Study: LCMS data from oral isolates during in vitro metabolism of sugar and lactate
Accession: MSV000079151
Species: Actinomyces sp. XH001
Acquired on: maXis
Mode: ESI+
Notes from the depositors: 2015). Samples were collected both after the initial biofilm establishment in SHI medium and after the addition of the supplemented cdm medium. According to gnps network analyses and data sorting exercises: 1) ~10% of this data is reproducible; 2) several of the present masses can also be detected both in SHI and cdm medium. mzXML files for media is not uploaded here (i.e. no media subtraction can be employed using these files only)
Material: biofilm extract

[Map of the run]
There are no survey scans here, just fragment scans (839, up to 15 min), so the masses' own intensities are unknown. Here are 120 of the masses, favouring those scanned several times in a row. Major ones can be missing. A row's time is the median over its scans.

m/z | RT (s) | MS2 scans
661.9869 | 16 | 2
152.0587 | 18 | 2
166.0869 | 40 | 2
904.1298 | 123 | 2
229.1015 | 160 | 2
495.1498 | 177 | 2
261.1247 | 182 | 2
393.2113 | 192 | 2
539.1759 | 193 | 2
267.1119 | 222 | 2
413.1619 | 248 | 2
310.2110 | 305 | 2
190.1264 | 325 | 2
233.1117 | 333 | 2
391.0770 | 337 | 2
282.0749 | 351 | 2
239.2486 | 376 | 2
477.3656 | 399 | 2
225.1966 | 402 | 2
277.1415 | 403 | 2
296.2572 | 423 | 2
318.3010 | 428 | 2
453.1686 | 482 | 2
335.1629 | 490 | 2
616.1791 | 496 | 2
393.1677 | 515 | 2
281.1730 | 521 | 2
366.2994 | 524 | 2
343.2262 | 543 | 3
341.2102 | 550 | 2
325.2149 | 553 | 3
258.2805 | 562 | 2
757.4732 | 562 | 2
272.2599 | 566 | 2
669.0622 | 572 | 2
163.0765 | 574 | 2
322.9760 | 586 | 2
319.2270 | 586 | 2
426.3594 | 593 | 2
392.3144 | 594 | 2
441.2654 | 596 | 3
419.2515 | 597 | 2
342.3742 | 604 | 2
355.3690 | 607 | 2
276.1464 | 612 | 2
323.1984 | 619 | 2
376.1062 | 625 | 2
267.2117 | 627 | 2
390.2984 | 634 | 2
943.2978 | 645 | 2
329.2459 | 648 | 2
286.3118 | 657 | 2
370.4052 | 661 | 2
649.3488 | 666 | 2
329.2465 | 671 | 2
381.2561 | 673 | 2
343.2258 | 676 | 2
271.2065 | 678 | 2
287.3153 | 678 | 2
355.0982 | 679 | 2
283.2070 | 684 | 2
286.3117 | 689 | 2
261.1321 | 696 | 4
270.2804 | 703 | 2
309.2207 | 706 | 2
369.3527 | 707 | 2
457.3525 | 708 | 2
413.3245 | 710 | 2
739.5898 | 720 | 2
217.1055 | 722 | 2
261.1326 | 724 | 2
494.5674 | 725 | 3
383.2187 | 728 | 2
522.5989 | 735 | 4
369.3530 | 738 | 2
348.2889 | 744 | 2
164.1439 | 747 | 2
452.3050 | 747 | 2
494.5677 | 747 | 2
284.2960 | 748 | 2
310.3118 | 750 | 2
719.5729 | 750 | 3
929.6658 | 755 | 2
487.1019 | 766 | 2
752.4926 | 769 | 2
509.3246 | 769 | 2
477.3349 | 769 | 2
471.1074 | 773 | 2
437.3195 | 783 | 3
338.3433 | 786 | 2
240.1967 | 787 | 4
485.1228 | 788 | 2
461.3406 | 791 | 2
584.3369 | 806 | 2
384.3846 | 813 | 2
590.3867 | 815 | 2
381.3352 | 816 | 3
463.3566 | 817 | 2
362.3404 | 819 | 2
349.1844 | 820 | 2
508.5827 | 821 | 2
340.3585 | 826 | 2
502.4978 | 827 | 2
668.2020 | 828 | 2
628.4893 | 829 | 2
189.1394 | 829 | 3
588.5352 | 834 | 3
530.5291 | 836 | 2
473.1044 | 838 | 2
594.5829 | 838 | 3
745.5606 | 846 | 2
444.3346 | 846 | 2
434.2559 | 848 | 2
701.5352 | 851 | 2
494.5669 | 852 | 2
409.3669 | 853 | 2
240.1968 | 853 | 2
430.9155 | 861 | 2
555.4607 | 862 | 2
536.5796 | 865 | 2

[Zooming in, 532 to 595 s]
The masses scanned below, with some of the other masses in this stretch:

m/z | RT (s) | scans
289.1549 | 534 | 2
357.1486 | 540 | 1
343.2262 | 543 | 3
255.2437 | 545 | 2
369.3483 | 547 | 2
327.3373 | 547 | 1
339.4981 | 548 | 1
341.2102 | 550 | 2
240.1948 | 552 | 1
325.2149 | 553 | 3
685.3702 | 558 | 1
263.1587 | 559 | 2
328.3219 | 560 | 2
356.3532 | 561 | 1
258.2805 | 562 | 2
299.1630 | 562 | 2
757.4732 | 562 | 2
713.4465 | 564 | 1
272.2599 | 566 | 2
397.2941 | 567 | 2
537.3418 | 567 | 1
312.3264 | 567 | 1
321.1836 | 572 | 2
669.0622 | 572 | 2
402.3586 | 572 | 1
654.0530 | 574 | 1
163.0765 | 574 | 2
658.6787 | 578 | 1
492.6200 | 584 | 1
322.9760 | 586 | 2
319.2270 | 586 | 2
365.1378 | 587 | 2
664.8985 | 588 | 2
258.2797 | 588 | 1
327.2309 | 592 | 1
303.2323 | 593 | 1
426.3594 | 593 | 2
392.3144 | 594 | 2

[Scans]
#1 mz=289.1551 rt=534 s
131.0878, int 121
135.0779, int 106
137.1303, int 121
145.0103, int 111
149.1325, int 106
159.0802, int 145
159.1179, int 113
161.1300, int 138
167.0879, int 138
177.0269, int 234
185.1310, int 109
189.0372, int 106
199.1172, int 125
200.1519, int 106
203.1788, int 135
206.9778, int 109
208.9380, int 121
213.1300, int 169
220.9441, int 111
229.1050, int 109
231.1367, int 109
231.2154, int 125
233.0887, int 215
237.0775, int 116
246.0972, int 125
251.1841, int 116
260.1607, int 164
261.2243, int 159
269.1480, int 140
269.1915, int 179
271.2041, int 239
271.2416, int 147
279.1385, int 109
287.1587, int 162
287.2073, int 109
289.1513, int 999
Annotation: Ion formula probably C12H27NaO4P+. A better scan would help confirm this. Much of the strong signal is not assigned to this ion.

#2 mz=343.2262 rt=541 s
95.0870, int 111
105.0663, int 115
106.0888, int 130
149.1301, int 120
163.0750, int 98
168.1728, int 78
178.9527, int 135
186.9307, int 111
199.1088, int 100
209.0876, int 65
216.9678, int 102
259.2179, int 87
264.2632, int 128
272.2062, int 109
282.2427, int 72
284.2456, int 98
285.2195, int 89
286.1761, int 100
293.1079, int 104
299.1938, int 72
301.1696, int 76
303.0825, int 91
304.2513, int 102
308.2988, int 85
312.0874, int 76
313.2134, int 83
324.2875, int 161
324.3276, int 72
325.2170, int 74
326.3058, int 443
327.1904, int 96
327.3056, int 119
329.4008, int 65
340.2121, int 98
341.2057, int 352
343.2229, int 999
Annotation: Ion formula probably C20H32NaO3+. Another ion of the same compound would help confirm this.

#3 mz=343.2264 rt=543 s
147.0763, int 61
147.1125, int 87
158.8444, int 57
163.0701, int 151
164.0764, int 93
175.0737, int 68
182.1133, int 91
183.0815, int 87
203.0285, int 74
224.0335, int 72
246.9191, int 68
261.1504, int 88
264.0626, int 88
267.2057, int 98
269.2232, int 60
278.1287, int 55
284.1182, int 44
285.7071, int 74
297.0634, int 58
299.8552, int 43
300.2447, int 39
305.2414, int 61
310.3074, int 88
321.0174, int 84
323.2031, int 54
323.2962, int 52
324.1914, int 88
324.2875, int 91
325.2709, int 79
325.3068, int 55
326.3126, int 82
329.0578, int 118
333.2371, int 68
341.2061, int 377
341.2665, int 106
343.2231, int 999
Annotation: Ion formula probably C20H32NaO3+. A better scan would help confirm this.

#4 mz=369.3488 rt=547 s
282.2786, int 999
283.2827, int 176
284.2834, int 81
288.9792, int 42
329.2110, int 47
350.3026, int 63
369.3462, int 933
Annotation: Ion C22H45N2O2+, likely [M+H]+ of C22H44N2O2; structure open. (p = 0.75).
Annotated peaks: 282.2786: C18H36NO+; 369.3462: C22H45N2O2+ precursor

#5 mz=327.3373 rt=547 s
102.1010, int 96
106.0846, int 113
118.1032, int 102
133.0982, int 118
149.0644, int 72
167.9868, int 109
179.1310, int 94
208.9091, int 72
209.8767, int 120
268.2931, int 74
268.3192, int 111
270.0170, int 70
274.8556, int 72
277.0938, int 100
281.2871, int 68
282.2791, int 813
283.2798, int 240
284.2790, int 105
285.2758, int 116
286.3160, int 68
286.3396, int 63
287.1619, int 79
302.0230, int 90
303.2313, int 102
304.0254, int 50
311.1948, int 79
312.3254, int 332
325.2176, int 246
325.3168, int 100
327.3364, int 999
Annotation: Neutral losses: C2H7N to 282.2791. Fragments with one fitting formula: 106.0846 C4H12NO2+, 102.1010 C4H12N3+.

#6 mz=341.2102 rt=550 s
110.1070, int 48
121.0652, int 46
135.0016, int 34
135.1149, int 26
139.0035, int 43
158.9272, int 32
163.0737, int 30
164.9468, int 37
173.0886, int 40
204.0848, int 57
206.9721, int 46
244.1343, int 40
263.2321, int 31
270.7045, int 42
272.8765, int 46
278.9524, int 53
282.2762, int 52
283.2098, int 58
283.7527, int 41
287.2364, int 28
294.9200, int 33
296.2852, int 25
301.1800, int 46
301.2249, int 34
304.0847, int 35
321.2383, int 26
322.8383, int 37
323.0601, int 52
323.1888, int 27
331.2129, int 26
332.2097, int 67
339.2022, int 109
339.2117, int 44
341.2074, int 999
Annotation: Ion formula probably C22H29O3+. A better scan would help confirm this.

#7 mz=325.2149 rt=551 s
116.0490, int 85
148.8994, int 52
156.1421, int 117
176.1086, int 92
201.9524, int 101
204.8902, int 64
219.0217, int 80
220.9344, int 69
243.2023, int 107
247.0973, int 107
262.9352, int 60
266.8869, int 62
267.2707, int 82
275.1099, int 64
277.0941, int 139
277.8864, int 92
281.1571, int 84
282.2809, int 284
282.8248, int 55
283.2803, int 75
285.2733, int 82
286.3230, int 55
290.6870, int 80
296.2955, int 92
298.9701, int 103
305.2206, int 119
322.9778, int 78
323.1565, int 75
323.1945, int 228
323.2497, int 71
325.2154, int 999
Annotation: Ion formula probably C20H30NaO2+. Another ion of the same compound would help confirm this. Much of the strong signal is not assigned to this ion.

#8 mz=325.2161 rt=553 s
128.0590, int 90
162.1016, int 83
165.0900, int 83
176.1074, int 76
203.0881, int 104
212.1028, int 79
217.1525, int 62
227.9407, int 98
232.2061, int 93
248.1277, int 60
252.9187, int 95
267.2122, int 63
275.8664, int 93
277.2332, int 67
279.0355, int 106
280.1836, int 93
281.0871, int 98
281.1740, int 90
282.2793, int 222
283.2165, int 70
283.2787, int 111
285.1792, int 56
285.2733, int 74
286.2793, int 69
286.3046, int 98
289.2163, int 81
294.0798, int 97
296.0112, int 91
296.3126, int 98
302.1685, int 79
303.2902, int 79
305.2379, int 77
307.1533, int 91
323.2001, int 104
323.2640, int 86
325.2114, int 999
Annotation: Ion formula probably C20H30NaO2+. Another ion of the same compound would help confirm this.

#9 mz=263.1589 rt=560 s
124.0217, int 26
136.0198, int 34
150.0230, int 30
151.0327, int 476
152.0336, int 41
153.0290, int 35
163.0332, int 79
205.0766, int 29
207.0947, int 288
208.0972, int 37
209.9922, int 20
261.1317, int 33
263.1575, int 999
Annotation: Ion C15H23N2S+, likely [M+H]+ of C15H22N2S; structure open. (p = 0.83).
Candidates for C15H22N2S [M+H]+, with the chance of each: N,N-dibutyl-1,3-benzothiazol-2-amine, CCCCN(CCCC)c1nc2ccccc2s1 (0.51); N,N-bis(2-methylpropyl)-1,3-benzothiazol-2-amine, CC(C)CN(CC(C)C)c1nc2ccccc2s1 (0.04); none of these (0.45)
Annotated peaks: 124.0217: C6H6NS+; 151.0327: C7H7N2S+; 163.0332: C8H7N2S+; 205.0766: C11H13N2S+; 207.0947: C11H15N2S+; 263.1575: C15H23N2S+ precursor

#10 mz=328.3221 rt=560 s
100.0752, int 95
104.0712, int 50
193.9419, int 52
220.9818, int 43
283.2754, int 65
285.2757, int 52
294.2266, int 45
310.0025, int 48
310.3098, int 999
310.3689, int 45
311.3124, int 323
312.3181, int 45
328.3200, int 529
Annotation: Ion C20H42NO2+, likely [M+H]+ of C20H41NO2; structure open. (p = 0.82).
Annotated peaks: 100.0752: C5H10NO+; 104.0712: C4H10NO2+; 285.2757: C18H37O2+; 310.3098: C20H40NO+; 328.3200: C20H42NO2+ precursor

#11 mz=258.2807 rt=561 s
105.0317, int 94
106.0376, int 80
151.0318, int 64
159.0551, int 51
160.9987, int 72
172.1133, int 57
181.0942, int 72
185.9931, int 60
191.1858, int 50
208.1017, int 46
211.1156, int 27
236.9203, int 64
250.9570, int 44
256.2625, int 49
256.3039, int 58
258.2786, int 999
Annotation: Ion formula probably C16H36NO+. A better scan would help confirm this.

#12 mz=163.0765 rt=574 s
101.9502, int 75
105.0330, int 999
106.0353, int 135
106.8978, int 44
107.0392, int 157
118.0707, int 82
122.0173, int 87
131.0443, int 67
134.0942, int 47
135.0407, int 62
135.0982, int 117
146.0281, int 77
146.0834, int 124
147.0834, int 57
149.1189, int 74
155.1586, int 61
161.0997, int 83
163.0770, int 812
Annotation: Ion C10H11O2+, likely [M+H]+ of C10H10O2; structure open. A better scan would help confirm this. (p = 0.88).
Candidates for C10H10O2 [M+H]+, with the chance of each: Benzoylacetone, CC(=O)CC(=O)c1ccccc1 (0.34); Allyl benzoate, C=CCOC(=O)c1ccccc1 (0.03); none of these (0.63)
Annotated peaks: 105.0330: C7H5O+; 163.0770: C10H11O2+ precursor

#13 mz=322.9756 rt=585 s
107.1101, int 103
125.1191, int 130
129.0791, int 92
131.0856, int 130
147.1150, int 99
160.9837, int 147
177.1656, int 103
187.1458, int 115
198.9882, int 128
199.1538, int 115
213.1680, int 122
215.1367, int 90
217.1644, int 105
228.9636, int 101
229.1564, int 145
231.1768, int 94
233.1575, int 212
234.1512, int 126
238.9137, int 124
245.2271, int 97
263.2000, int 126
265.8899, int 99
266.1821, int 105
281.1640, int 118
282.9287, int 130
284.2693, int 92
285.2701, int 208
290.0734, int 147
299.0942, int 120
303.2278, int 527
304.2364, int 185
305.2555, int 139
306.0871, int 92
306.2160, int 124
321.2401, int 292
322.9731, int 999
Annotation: Composition C14H8N2NaS3+; not identified further. Another ion of the same compound would help confirm this. Much of the strong signal is not assigned to this ion.

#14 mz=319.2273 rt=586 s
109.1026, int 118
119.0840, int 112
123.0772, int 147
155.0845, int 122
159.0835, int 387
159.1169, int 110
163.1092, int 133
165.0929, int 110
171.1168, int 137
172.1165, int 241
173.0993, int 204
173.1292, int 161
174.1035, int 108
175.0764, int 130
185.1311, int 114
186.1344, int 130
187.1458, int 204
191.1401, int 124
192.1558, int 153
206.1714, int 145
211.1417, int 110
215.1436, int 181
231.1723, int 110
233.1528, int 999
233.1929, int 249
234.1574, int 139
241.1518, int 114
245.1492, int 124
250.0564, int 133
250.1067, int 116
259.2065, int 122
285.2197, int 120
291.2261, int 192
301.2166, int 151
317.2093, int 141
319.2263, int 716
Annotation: Composition C20H31O3+; not identified further.

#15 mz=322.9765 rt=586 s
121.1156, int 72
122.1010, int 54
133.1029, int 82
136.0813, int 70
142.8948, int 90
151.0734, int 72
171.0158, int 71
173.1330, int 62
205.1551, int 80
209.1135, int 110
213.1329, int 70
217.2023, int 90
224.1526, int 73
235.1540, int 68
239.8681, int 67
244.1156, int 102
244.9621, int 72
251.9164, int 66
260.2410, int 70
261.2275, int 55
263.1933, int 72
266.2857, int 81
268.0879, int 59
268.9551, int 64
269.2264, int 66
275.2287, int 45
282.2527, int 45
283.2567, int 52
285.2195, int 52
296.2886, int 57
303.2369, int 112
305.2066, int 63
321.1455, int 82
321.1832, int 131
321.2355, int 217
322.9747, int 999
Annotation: Ion formula probably C14H8N2NaS3+. Another ion of the same compound would help confirm this.

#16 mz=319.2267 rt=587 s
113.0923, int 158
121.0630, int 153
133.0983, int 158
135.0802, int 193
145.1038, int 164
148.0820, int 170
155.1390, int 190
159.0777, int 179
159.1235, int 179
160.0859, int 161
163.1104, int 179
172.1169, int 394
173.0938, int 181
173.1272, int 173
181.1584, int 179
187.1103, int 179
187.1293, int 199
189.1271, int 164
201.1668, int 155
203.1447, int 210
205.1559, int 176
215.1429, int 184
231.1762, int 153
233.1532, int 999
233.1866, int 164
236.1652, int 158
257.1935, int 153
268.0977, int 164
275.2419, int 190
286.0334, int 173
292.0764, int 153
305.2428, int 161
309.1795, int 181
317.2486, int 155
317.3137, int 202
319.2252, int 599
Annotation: Ion formula probably C20H31O3+. Much of the strong signal is not assigned to this ion.

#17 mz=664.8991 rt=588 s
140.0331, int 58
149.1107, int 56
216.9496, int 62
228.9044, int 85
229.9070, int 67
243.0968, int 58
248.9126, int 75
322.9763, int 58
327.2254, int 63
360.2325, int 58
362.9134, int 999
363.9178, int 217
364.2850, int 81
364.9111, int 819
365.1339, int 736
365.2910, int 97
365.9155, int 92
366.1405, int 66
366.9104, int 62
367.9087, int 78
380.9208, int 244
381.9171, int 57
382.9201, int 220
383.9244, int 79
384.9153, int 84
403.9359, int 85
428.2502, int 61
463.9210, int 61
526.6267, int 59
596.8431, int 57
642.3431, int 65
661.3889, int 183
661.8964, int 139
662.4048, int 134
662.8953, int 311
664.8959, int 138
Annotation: Likely inorganic or metal-containing ion. (p = 0.80)

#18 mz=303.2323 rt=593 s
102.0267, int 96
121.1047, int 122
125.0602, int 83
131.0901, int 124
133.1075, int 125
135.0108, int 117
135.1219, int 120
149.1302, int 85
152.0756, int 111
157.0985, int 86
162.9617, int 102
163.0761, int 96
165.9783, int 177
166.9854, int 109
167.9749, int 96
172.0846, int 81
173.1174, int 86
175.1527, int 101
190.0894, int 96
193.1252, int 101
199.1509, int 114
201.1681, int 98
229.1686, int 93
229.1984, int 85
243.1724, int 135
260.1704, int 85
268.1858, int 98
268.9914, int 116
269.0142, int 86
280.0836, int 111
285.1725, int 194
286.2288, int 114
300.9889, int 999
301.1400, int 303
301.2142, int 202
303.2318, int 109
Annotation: Ion formula probably C20H31O2+. A better scan would help confirm this. Much of the strong signal is not assigned to this ion.

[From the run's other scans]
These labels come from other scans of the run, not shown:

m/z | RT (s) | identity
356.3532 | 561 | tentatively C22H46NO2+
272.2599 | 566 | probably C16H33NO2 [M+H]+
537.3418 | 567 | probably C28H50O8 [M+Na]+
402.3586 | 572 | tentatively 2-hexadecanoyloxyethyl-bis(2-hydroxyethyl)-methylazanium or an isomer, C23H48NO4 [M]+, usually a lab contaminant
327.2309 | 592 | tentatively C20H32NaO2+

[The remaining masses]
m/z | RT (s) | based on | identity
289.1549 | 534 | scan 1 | tentatively C12H27NaO4P+ (the spectrum may be mixed)
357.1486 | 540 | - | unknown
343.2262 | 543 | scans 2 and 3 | tentatively C20H32NaO3+
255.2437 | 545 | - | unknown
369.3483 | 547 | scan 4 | probably C22H44N2O2 [M+H]+
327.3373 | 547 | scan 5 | unknown
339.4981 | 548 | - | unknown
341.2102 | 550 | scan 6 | tentatively C22H29O3+
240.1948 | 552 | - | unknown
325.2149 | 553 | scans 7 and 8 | tentatively C20H30NaO2+ (the spectrum may be mixed)
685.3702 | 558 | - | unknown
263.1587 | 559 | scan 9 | probably C15H22N2S [M+H]+
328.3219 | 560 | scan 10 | probably C20H41NO2 [M+H]+
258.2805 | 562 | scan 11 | tentatively C16H36NO+
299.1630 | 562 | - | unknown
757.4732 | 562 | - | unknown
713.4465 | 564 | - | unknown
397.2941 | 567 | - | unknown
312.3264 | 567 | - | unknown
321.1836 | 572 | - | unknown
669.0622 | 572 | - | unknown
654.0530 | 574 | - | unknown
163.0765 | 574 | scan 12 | probably C10H10O2 [M+H]+
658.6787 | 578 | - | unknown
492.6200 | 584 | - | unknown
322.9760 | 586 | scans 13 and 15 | probably C14H8N2NaS3+ (the spectrum may be mixed)
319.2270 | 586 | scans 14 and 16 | probably C20H31O3+
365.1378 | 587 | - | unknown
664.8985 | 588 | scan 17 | probably an inorganic or metal-containing ion
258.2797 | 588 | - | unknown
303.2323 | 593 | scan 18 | tentatively C20H31O2+ (the spectrum may be mixed)
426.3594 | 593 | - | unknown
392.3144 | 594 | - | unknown